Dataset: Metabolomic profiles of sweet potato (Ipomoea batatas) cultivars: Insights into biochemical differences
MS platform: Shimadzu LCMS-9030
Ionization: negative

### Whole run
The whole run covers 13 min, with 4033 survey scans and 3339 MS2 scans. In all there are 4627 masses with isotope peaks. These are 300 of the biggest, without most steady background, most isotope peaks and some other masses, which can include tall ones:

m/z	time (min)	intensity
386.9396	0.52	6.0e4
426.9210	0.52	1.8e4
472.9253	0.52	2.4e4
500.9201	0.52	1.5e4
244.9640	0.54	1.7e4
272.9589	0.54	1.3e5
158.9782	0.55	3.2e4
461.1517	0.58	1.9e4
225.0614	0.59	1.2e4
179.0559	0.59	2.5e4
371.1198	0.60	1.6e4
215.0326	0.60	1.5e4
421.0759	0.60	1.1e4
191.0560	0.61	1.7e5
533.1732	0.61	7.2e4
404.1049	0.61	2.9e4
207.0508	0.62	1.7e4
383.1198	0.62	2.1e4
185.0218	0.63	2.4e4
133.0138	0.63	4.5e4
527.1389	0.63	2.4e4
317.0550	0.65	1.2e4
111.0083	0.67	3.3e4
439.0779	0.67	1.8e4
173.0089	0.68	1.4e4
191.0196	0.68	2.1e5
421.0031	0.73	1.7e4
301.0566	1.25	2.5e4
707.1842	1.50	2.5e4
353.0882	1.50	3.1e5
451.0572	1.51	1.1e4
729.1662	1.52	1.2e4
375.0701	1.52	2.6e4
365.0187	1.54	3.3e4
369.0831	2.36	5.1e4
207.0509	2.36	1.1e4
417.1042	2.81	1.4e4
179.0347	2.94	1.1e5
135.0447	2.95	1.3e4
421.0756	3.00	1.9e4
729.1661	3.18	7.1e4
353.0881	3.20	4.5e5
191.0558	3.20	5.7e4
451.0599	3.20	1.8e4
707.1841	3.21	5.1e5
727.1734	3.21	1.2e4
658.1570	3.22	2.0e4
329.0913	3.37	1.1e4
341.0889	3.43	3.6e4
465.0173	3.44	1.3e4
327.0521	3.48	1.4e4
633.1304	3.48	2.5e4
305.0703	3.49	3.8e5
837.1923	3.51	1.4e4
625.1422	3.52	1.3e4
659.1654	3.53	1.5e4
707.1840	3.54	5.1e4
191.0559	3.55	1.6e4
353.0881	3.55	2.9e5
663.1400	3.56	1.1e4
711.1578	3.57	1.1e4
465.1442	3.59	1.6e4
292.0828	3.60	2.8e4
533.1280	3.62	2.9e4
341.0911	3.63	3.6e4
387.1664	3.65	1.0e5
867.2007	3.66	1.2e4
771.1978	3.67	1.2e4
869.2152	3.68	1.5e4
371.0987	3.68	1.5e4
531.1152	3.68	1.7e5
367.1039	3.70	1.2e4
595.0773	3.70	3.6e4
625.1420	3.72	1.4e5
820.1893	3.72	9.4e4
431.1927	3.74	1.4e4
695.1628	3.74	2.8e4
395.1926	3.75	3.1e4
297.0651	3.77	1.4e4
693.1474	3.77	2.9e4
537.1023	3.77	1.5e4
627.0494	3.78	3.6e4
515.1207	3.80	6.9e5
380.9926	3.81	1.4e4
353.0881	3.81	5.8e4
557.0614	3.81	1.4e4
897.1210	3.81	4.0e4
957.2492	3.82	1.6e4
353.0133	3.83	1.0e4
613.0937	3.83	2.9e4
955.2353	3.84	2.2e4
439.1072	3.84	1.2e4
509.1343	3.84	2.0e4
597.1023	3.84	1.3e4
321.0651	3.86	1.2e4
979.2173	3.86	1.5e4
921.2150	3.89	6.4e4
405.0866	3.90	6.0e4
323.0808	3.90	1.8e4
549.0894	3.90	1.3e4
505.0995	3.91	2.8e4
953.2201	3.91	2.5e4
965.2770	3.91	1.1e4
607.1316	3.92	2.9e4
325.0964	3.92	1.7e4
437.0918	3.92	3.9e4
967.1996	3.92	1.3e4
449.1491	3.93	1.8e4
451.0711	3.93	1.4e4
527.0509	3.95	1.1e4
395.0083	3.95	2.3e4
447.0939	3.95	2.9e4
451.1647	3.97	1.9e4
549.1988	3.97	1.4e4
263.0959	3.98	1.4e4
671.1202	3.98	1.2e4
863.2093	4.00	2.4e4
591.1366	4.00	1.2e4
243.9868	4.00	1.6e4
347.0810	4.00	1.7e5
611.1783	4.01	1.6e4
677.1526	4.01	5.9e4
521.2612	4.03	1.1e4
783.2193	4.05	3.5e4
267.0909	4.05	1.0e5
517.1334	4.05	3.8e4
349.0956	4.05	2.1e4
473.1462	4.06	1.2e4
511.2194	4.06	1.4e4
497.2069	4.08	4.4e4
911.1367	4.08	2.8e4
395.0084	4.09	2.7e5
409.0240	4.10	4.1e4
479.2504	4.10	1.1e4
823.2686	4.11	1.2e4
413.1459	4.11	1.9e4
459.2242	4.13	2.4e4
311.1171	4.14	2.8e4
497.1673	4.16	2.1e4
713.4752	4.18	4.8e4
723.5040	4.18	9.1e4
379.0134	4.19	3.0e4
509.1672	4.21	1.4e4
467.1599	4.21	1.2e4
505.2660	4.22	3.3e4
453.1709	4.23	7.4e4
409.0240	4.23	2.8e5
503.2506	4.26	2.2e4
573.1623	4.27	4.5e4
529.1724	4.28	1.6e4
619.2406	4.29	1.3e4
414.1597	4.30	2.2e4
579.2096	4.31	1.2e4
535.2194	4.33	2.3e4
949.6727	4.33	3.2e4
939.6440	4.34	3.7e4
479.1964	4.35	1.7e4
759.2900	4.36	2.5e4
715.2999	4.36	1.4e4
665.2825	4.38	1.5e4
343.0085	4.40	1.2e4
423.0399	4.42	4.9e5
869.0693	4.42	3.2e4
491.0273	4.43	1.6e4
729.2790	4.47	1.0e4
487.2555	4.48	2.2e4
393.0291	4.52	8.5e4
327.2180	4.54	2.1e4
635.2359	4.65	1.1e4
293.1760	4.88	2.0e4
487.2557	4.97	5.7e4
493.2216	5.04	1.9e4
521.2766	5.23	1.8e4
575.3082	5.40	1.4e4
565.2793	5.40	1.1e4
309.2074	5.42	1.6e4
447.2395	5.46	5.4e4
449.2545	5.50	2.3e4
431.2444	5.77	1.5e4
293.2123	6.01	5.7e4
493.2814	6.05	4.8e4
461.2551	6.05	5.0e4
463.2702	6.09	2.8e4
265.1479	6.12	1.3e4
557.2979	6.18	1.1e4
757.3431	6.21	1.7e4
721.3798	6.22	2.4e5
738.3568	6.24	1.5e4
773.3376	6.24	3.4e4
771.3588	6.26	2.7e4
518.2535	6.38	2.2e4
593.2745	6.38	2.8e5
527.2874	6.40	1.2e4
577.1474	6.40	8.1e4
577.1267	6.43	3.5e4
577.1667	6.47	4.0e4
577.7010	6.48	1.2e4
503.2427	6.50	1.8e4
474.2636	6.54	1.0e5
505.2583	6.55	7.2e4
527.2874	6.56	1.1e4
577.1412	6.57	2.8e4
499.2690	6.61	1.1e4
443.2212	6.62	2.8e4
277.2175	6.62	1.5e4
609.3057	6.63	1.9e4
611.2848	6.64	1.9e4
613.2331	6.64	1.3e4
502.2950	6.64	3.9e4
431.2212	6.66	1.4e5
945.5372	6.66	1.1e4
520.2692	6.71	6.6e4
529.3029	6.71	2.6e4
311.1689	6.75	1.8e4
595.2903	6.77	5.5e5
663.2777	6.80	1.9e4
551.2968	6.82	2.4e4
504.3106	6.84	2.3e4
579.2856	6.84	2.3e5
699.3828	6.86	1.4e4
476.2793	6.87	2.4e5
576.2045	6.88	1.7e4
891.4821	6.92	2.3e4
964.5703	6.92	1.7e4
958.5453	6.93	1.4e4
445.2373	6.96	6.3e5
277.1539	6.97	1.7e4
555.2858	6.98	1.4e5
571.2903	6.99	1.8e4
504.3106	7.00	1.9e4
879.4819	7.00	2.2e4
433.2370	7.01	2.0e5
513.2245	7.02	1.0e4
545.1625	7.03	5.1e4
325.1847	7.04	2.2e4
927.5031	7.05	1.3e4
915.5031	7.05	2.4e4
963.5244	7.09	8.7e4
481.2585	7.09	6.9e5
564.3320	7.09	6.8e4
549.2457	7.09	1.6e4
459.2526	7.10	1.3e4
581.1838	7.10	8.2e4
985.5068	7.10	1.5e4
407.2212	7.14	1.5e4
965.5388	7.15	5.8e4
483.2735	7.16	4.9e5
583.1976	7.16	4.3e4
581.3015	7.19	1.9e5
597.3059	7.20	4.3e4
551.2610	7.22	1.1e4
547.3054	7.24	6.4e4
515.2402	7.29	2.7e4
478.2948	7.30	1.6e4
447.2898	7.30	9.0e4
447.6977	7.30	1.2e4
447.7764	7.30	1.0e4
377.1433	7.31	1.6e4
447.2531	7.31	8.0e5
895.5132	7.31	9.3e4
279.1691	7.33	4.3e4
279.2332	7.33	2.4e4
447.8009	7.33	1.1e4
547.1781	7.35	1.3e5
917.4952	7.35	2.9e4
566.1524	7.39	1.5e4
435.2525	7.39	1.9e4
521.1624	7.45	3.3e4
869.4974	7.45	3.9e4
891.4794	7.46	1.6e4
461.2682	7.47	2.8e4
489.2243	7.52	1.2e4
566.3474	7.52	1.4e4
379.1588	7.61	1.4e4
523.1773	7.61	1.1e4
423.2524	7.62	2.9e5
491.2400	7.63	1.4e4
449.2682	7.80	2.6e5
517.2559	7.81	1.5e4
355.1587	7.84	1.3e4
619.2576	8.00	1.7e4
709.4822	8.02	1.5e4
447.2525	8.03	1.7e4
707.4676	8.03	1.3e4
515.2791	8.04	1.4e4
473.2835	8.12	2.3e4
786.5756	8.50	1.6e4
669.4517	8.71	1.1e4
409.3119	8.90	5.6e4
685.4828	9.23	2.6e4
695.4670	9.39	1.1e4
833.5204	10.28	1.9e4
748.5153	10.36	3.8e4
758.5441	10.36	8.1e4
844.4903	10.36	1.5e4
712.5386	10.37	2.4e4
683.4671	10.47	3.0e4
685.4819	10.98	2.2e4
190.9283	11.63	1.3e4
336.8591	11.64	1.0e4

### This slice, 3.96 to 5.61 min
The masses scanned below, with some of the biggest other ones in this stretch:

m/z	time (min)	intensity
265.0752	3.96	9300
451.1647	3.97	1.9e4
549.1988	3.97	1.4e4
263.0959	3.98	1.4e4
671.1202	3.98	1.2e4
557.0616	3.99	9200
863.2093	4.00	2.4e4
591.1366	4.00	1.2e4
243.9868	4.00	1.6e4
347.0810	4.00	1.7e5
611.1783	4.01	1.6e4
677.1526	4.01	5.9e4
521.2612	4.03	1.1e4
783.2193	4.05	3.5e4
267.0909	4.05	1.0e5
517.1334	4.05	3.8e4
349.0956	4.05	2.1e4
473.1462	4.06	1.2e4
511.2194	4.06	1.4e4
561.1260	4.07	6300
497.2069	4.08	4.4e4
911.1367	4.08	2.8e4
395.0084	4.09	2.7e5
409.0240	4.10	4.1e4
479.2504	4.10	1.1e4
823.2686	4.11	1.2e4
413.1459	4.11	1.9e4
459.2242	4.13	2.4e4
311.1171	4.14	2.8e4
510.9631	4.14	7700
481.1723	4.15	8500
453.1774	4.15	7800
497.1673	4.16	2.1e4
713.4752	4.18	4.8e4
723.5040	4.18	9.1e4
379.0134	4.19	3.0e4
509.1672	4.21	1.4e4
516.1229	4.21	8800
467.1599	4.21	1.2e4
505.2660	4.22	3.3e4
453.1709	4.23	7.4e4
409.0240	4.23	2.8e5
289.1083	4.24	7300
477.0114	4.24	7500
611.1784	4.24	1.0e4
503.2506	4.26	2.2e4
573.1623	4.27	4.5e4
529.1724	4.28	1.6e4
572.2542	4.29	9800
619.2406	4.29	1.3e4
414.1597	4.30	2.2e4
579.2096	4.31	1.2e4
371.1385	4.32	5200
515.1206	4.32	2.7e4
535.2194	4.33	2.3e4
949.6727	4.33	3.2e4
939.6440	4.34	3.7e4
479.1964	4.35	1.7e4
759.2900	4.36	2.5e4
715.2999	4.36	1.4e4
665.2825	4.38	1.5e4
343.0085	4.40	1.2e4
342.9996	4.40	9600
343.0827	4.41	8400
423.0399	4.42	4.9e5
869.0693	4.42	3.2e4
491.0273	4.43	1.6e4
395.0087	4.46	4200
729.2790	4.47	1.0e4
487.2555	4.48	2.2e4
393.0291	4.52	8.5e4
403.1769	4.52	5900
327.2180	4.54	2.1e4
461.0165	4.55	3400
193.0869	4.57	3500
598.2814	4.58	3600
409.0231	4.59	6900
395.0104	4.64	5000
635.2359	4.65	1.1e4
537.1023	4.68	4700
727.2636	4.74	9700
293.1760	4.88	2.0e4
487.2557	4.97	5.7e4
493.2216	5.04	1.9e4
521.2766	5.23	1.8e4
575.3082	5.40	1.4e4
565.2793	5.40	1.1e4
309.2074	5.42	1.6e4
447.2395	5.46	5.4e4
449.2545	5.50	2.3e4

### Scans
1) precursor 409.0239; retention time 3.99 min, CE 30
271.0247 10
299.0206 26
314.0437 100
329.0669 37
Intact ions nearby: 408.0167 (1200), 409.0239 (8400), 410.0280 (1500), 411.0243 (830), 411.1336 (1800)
Likely formula C17H14O10S ([M-H]-, ion C17H13O10S-).
Annotated peaks:
  329.0669 = C17H13O7- (loss of SO3)
  314.0437 = C16H10O7-•

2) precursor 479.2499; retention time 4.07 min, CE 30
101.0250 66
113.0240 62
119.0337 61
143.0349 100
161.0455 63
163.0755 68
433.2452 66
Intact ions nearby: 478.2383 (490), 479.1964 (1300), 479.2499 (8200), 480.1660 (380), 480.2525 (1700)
Composition C22H39O11-; not identified further.
Annotated peaks:
  433.2452 = C21H37O9- (loss of CH2O2)
  163.0755 = C10H11O2-
  161.0455 = C6H9O5-
  143.0349 = C6H7O4-
  113.0240 = C5H5O3-
  101.0250 = C4H5O3-

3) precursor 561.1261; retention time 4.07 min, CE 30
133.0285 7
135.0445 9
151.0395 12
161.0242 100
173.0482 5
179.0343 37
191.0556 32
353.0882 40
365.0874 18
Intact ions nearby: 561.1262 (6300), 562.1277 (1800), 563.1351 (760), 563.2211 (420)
Composition C26H25O14-; not identified further.
Annotated peaks:
  365.0874 = C17H17O9-
  353.0882 = C16H17O9-
  191.0556 = C7H11O6-
  179.0343 = C9H7O4-
  161.0242 = C9H5O3-
  151.0395 = C8H7O3-
  135.0445 = C8H7O2-
  133.0285 = C8H5O2-

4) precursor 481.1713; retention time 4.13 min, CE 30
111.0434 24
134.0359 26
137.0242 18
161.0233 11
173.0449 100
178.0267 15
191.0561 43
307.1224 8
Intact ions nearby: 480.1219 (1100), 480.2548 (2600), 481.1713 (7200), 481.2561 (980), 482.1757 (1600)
Tentative composition C23H29O11-.
Annotated peaks:
  191.0561 = C7H11O6-
  178.0267 = C9H6O4-•
  173.0449 = C7H9O5-
  137.0242 = C7H5O3-

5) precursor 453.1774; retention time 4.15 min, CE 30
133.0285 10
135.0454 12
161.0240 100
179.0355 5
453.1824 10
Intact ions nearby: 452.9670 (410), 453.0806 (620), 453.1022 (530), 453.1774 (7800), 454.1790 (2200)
Likely formula C22H30O10 ([M-H]-, ion C22H29O10-).
Annotated peaks:
  179.0355 = C9H7O4-
  161.0240 = C9H5O3-
  135.0454 = C8H7O2-
  133.0285 = C8H5O2-

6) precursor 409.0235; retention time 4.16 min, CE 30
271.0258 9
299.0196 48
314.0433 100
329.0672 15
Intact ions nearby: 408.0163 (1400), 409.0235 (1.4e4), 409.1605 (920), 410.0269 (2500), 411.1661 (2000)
Likely formula C17H14O10S ([M-H]-, ion C17H13O10S-).
Annotated peaks:
  329.0672 = C17H13O7- (loss of SO3)
  314.0433 = C16H10O7-•

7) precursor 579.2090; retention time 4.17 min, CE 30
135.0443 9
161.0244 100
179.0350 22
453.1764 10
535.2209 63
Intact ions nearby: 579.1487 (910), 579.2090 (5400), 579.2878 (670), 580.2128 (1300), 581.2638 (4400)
Composition C28H35O13-; not identified further.
Annotated peaks:
  453.1764 = C22H29O10-
  179.0350 = C9H7O4-
  161.0244 = C9H5O3-
  135.0443 = C8H7O2-

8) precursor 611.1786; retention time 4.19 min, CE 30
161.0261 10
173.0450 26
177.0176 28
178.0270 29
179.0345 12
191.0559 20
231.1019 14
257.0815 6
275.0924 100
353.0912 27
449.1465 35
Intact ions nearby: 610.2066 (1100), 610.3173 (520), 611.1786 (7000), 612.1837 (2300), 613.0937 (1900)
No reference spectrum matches. Candidate ion formulas, none certain: C32H27N4O9-, score 0.09.

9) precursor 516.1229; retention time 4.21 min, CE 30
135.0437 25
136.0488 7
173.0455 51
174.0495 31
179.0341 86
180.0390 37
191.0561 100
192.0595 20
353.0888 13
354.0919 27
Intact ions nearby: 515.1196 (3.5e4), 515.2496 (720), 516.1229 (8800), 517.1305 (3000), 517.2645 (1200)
[M-H]- of C25H24O12, probably 3,4-di-O-caffeoylquinic acid, O=C(C=Cc1ccc(O)c(O)c1)OC1CC(O)(C(=O)O)CC(O)C1OC(=O)C=Cc1ccc(O)c(O)c1. Likely class: Organooxygen compounds. What was isolated is the M+1 isotope of that ion.

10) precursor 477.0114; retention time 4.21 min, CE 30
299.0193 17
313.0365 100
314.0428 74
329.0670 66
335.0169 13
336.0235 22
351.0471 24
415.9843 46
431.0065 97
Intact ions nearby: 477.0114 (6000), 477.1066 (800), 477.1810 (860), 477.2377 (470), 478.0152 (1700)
Appears at about the same time as scan 6, and together they fit one molecule, C17H14O10S, as [M-H]- there and [M-H+HCOONa]- here. The ion is then C18H14NaO12S-.
Annotated peaks:
  431.0065 = C17H12NaO10S- (loss of CH2O2)
  351.0471 = C17H12NaO7-
  329.0670 = C17H13O7-
  314.0428 = C16H10O7-•
  313.0365 = C16H9O7-

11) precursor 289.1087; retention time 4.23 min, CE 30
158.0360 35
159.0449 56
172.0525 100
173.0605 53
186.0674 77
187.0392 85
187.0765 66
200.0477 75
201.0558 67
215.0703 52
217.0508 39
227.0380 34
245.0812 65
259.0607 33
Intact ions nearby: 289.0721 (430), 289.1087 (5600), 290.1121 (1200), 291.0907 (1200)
Composition C16H17O5-; not identified further.
Annotated peaks:
  259.0607 = C14H11O5- (loss of C2H6)
  245.0812 = C14H13O4- (loss of C2H4O)
  217.0508 = C12H9O4- (loss of C4H8O)
  215.0703 = C13H11O3- (loss of C3H6O2)
  201.0558 = C12H9O3- (loss of C4H8O2)
  200.0477 = C12H8O3-•
  187.0765 = C12H11O2-
  187.0392 = C11H7O3-
  173.0605 = C11H9O2-
  172.0525 = C11H8O2-•
  159.0449 = C10H7O2-

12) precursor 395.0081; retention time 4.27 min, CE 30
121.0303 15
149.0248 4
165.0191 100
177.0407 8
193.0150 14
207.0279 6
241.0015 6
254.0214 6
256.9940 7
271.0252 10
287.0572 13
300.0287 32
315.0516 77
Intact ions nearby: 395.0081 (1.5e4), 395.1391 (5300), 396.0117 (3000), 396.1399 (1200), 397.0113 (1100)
Likely formula C16H12O10S ([M-H]-, ion C16H11O10S-).
Ranked candidates for C16H12O10S [M-H]-:
  Rhamnetin 3-O-sulfate, COc1cc(O)c2c(=O)c(OS(=O)(=O)O)c(-c3ccc(O)c(O)c3)oc2c1, p=0.07
  COc1cc(O)c2c(=O)c(O)c(-c3ccc(O)c(OS(=O)(=O)O)c3)oc2c1 (in silico), p=0.07
  none of these, p=0.86
Annotated peaks:
  315.0516 = C16H11O7- (loss of SO3)
  300.0287 = C15H8O7-•
  287.0572 = C15H11O6-
  256.9940 = C9H5O9-
  193.0150 = C9H5O5-
  165.0191 = C8H5O4-
  149.0248 = C8H5O3-
  121.0303 = C7H5O2-

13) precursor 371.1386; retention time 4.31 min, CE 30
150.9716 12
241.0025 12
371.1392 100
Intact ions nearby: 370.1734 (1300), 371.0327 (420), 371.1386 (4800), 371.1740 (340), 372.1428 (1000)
Tentative composition C14H27O9S-. This ion alone may not settle the call.

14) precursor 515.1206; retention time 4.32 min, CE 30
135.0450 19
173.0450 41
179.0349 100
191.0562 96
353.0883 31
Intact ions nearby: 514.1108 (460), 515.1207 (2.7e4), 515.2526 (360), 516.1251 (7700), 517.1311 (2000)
[M-H]- of C25H24O12, probably 3,4-di-O-caffeoylquinic acid, O=C(C=Cc1ccc(O)c(O)c1)OC1CC(O)(C(=O)O)CC(O)C1OC(=O)C=Cc1ccc(O)c(O)c1.
Ranked candidates for C25H24O12 [M-H]-:
  3,4-di-O-caffeoylquinic acid, O=C(C=Cc1ccc(O)c(O)c1)OC1CC(O)(C(=O)O)CC(O)C1OC(=O)C=Cc1ccc(O)c(O)c1, p=0.70
  Isochlorogenic acid A, O=C(C=Cc1ccc(O)c(O)c1)OC1CC(O)(C(=O)O)CC(OC(=O)C=Cc2ccc(O)c(O)c2)C1O, p=0.05
  none of these, p=0.25
Annotated peaks:
  353.0883 = C16H17O9-
  191.0562 = C7H11O6- quinate
  179.0349 = C9H7O4- caffeate
  173.0450 = C7H9O5-
  135.0450 = C8H7O2-

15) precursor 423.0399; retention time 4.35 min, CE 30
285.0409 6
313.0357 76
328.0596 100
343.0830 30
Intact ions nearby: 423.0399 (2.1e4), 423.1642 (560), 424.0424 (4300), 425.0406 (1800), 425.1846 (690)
Likely formula C18H16O10S ([M-H]-, ion C18H15O10S-). Likely class: Flavonoids.
Ranked candidates for C18H16O10S [M-H]-:
  Mikanin 3-O-sulfate, COc1ccc(-c2oc3cc(OC)c(OC)c(O)c3c(=O)c2OS(=O)(=O)O)cc1, p=0.06
  Quercetin 7,3',4'-trimethyl ether 3-sulfate, COc1cc(O)c2c(=O)c(OS(=O)(=O)O)c(-c3ccc(OC)c(OC)c3)oc2c1, p=0.04
  COc1ccc(-c2oc3cc(OS(=O)(=O)O)c(OC)c(O)c3c(=O)c2OC)cc1 (in silico), p=0.04
  none of these, p=0.86
Annotated peaks:
  343.0830 = C18H15O7- (loss of SO3)
  328.0596 = C17H12O7-•
  313.0357 = C16H9O7-
  285.0409 = C15H9O6-

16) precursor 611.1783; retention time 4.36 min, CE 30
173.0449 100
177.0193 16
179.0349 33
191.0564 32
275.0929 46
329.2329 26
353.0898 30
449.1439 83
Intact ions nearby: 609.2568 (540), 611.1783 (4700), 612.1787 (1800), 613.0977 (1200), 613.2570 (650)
Tentative composition C31H31O13-.
Annotated peaks:
  449.1439 = C22H25O10-
  275.0929 = C15H15O5-
  191.0564 = C7H11O6-
  179.0349 = C9H7O4-
  177.0193 = C9H5O4-
  173.0449 = C7H9O5-

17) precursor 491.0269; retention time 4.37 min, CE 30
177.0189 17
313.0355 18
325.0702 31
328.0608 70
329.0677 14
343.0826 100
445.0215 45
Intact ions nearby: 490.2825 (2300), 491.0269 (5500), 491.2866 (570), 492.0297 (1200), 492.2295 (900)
Comes out with scan 15, and together they fit one molecule, C18H16O10S, as [M-H]- there and [M-H+HCOONa]- here. That would make the ion C19H16NaO12S-.
Annotated peaks:
  445.0215 = C18H14NaO10S- (loss of CH2O2)
  343.0826 = C18H15O7-
  329.0677 = C17H13O7-
  325.0702 = C16H14NaO6-
  177.0189 = C9H5O4-

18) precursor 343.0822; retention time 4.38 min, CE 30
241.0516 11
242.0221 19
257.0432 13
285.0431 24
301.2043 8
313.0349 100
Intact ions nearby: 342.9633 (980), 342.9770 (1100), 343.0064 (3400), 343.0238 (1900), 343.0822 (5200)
Elutes with scan 15, which has this ion among its fragments, so it may be a piece formed before the scan. Without that clue: Likely formula C18H16O7 ([M-H]-, ion C18H15O7-).
Ranked candidates for C18H16O7 [M-H]-:
  Pachypodol, COc1cc(O)c2c(=O)c(OC)c(-c3ccc(O)c(OC)c3)oc2c1, p=0.33
  none of these, p=0.67
Annotated peaks:
  313.0349 = C16H9O7- (loss of C2H6)
  241.0516 = C14H9O4-

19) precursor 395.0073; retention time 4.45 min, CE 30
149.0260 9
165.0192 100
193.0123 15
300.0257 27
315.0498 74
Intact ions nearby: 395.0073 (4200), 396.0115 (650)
Likely formula C16H12O10S ([M-H]-, ion C16H11O10S-).
Ranked candidates for C16H12O10S [M-H]-:
  Rhamnetin 3-O-sulfate, COc1cc(O)c2c(=O)c(OS(=O)(=O)O)c(-c3ccc(O)c(O)c3)oc2c1, p=0.07
  COc1cc(O)c2c(=O)c(O)c(-c3ccc(O)c(OS(=O)(=O)O)c3)oc2c1 (in silico), p=0.07
  none of these, p=0.86
Annotated peaks:
  315.0498 = C16H11O7- (loss of SO3)
  165.0192 = C8H5O4-

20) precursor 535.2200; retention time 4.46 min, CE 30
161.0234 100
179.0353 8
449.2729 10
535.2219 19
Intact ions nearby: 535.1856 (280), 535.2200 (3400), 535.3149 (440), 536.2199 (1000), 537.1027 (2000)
Tentative composition C27H35O11-. A better scan would help confirm this.
Annotated peaks:
  535.2219 = precursor
  179.0353 = C9H7O4-
  161.0234 = C9H5O3-

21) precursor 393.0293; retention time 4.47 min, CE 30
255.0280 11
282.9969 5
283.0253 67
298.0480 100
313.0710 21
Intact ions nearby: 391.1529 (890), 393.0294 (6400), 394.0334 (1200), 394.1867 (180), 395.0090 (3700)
Likely formula C17H14O9S ([M-H]-, ion C17H13O9S-).
Annotated peaks:
  313.0710 = C17H13O6- (loss of SO3)
  298.0480 = C16H10O6-•

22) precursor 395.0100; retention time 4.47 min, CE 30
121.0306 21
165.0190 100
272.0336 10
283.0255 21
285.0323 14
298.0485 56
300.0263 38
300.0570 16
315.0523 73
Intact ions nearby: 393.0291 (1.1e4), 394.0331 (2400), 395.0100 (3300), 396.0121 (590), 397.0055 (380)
Tentative composition C16H11O10S-.
Annotated peaks:
  315.0523 = C16H11O7- (loss of SO3)
  300.0263 = C15H8O7-•
  298.0485 = C16H10O6-•
  272.0336 = C14H8O6-•
  165.0190 = C8H5O4-

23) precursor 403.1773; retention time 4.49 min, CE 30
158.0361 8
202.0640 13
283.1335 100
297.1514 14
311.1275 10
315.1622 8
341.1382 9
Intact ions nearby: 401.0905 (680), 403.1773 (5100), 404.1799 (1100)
Composition C22H27O7-; not identified further.
Ranked candidates for C21H26O5 [M+HCOO]-:
  Bisphenol A (2,3-dihydroxypropyl) glycidyl ether, CC(C)(c1ccc(OCC(O)CO)cc1)c1ccc(OCC2CO2)cc1, p=0.12
  none of these, p=0.88
Annotated peaks:
  341.1382 = C20H21O5- (loss of C2H6O2)
  311.1275 = C19H19O4- (loss of C3H8O3)
  283.1335 = C18H19O3-
  202.0640 = C12H10O3-•

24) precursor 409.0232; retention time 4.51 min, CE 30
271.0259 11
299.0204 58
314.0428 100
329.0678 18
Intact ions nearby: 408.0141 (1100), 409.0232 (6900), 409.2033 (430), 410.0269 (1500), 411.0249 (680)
Likely formula C17H14O10S ([M-H]-, ion C17H13O10S-). Likely class: Flavonoids.
Annotated peaks:
  329.0678 = C17H13O7- (loss of SO3)
  314.0428 = C16H10O7-•

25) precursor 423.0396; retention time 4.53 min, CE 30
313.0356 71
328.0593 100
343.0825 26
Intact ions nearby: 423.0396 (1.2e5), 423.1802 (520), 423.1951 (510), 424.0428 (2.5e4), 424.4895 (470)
Likely formula C18H16O10S ([M-H]-, ion C18H15O10S-). Likely class: Flavonoids.
Ranked candidates for C18H16O10S [M-H]-:
  Mikanin 3-O-sulfate, COc1ccc(-c2oc3cc(OC)c(OC)c(O)c3c(=O)c2OS(=O)(=O)O)cc1, p=0.06
  Quercetin 7,3',4'-trimethyl ether 3-sulfate, COc1cc(O)c2c(=O)c(OS(=O)(=O)O)c(-c3ccc(OC)c(OC)c3)oc2c1, p=0.04
  COc1ccc(-c2oc3cc(OS(=O)(=O)O)c(OC)c(O)c3c(=O)c2OC)cc1 (in silico), p=0.04
  none of these, p=0.86
Annotated peaks:
  343.0825 = C18H15O7- (loss of SO3)
  328.0593 = C17H12O7-•
  313.0356 = C16H9O7-

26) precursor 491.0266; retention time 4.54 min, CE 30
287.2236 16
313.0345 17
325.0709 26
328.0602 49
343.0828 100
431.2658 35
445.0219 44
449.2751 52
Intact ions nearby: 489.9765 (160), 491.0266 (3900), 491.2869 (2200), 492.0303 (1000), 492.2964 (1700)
Comes out with scan 15, and together they fit one molecule, C18H16O10S, as [M-H]- there and [M-H+HCOONa]- here. The ion is then C19H16NaO12S-.
Annotated peaks:
  445.0219 = C18H14NaO10S- (loss of CH2O2)
  343.0828 = C18H15O7-
  325.0709 = C18H13O6-
  313.0345 = C16H9O7-

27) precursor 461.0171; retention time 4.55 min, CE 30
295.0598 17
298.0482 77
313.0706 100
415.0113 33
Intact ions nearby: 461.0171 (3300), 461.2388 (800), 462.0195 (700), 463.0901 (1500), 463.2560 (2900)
Comes out with scan 21, and together they fit one molecule, C17H14O9S, as [M-H]- there and [M-H+HCOONa]- here. So this ion is probably C18H14NaO11S-.
Annotated peaks:
  415.0113 = C17H12NaO9S- (loss of CH2O2)
  298.0482 = C16H10O6-•

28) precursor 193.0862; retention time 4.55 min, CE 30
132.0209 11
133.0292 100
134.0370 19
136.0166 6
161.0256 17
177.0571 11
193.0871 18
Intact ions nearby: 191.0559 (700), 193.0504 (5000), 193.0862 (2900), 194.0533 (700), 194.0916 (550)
Likely formula C11H14O3 ([M-H]-, ion C11H13O3-). The spectrum may be mixed.
Annotated peaks:
  193.0871 = precursor
  134.0370 = C8H6O2-•
  133.0292 = C8H5O2- (loss of C3H8O)

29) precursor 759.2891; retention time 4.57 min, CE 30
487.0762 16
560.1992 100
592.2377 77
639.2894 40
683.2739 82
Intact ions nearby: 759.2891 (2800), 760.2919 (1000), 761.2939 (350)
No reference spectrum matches. Candidate ion formulas, none certain: C39H43N4O12-, score 0.13.

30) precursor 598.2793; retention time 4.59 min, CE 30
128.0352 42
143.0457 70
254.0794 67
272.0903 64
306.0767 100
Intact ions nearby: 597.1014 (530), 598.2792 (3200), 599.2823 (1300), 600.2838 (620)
Tentative composition C28H44N3O9S-. Likely class: Carboxylic acids and derivatives. A better scan would help confirm this.
Annotated peaks:
  272.0903 = C12H16O7-•
  254.0794 = C12H14O6-•
  143.0457 = C5H7N2O3-
  128.0352 = C5H6NO3-

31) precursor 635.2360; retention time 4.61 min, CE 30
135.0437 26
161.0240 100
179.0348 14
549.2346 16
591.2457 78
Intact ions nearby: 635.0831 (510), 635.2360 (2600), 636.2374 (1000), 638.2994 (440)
Likely formula C31H40O14 ([M-H]-, ion C31H39O14-).
Annotated peaks:
  591.2457 = C30H39O12- (loss of CO2)
  549.2346 = C28H37O11- (loss of C3H2O3)
  179.0348 = C9H7O4-
  161.0240 = C9H5O3-

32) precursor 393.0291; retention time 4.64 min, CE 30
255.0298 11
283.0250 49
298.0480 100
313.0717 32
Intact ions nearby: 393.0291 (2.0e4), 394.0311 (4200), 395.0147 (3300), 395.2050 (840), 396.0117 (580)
Likely formula C17H14O9S ([M-H]-, ion C17H13O9S-).
Annotated peaks:
  313.0717 = C17H13O6- (loss of SO3)
  298.0480 = C16H10O6-•

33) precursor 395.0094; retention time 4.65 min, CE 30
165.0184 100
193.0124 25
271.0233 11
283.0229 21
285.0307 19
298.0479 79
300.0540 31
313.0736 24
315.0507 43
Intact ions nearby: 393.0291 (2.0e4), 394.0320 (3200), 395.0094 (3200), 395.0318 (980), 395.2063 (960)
Tentative composition C16H11O10S-.
Annotated peaks:
  315.0507 = C16H11O7- (loss of SO3)
  298.0479 = C16H10O6-•
  165.0184 = C8H5O4-

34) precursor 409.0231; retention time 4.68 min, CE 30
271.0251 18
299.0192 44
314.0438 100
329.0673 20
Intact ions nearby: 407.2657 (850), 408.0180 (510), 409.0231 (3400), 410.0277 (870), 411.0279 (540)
Likely formula C17H14O10S ([M-H]-, ion C17H13O10S-). Likely class: Flavonoids.
Annotated peaks:
  329.0673 = C17H13O7- (loss of SO3)
  314.0438 = C16H10O7-•

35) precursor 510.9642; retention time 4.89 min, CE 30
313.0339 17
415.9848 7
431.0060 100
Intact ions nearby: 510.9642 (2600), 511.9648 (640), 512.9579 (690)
Tentative composition C17H12NaO13S2-. This ion alone may not settle the call.
Annotated peaks:
  431.0060 = C17H12NaO10S- (loss of SO3)

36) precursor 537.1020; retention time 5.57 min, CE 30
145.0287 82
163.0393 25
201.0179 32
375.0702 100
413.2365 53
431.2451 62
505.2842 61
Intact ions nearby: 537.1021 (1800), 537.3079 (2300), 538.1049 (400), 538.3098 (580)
Composition C25H22NaO12-; not identified further. This ion alone may not settle the call. The spectrum may be mixed.

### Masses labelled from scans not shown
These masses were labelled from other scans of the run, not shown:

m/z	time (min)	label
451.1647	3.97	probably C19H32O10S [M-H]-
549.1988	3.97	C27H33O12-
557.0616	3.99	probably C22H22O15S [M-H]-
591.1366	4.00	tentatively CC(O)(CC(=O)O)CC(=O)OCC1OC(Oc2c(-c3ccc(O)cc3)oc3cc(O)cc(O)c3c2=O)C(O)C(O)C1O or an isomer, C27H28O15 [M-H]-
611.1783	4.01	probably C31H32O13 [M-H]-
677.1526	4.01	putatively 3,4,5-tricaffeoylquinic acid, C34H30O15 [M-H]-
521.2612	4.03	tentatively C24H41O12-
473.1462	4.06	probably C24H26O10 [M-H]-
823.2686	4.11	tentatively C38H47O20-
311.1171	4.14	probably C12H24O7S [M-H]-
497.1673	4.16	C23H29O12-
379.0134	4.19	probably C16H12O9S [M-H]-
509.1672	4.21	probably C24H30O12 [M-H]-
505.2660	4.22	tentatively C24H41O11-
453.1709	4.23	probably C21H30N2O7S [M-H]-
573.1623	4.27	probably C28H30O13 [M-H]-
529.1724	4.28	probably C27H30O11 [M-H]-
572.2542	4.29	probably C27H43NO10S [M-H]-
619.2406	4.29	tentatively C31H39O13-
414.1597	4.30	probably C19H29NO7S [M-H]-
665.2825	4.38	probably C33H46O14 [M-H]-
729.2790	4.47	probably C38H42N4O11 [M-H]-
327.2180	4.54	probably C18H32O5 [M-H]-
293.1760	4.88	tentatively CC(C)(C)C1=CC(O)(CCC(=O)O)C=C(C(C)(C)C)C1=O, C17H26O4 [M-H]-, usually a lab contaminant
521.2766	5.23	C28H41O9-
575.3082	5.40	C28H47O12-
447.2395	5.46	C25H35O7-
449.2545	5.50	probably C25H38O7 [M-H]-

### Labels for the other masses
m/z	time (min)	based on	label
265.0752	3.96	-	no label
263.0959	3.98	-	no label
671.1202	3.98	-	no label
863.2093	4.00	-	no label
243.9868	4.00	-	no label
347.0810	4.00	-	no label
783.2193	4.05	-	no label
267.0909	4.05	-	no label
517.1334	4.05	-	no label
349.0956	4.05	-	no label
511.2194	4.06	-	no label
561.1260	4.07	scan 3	C26H25O14-
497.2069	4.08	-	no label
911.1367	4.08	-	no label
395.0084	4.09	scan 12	probably C16H12O10S [M-H]-
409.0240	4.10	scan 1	probably C17H14O10S [M-H]-
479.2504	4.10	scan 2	C22H39O11-
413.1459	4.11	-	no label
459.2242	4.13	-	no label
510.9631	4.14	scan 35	tentatively C17H12NaO13S2-
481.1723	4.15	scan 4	tentatively C23H29O11-
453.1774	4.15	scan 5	probably C22H30O10 [M-H]-
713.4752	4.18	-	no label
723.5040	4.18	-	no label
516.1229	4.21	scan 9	perhaps an isotope peak of C25H23O12-
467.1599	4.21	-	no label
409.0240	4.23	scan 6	probably C17H14O10S [M-H]-
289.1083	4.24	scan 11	C16H17O5-
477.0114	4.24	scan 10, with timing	probably [M-H+HCOONa]- of the molecule that gives 409.0240 (C17H14O10S)
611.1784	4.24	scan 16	tentatively C31H31O13-
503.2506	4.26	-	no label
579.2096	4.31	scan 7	C28H35O13-
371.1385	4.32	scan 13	tentatively C14H27O9S-
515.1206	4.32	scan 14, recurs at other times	likely 3,4-di-O-caffeoylquinic acid, C25H24O12 [M-H]- (perhaps background, or a peak's tail)
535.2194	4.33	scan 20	tentatively C27H35O11-
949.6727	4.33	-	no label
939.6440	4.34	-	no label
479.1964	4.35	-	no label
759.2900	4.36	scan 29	no label
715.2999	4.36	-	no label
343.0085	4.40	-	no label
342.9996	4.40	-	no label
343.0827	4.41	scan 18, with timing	C18H15O7-, probably an in-source fragment of the molecule that gives 423.0399 (C18H16O10S)
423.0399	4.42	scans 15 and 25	probably C18H16O10S [M-H]-
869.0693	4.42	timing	probably [2M+Na-2H]- of the molecule that gives 423.0399 (C18H16O10S)
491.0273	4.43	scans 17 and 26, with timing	probably [M-H+HCOONa]- of the molecule that gives 423.0399 (C18H16O10S)
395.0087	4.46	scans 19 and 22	probably C16H12O10S [M-H]-
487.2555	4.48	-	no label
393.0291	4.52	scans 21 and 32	probably C17H14O9S [M-H]-
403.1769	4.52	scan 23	C22H27O7-
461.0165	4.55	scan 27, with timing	probably [M-H+HCOONa]- of the molecule that gives 393.0291 (C17H14O9S)
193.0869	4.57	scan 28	probably C11H14O3 [M-H]- (the spectrum may be mixed)
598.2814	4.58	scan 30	tentatively C28H44N3O9S-
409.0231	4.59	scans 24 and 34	probably C17H14O10S [M-H]-
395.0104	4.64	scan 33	tentatively C16H11O10S-
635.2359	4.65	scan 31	probably C31H40O14 [M-H]-
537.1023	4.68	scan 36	probably C25H22NaO12- (the spectrum may be mixed)
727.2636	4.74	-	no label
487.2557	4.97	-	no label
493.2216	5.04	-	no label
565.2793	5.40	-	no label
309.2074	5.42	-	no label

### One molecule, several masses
- At 4.23 min, 2 masses probably come from one molecule, C17H14O10S: 409.0240 [M-H]- and 477.0114 [M-H+HCOONa]-.
- At 4.42 min, 4 masses probably come from one molecule, C18H16O10S: 423.0399 [M-H]-, 491.0273 [M-H+HCOONa]-, 869.0693 [2M+Na-2H]- and 343.0827 fragment.
- At 4.52 min, 2 masses probably come from one molecule, C17H14O9S: 393.0291 [M-H]- and 461.0165 [M-H+HCOONa]-.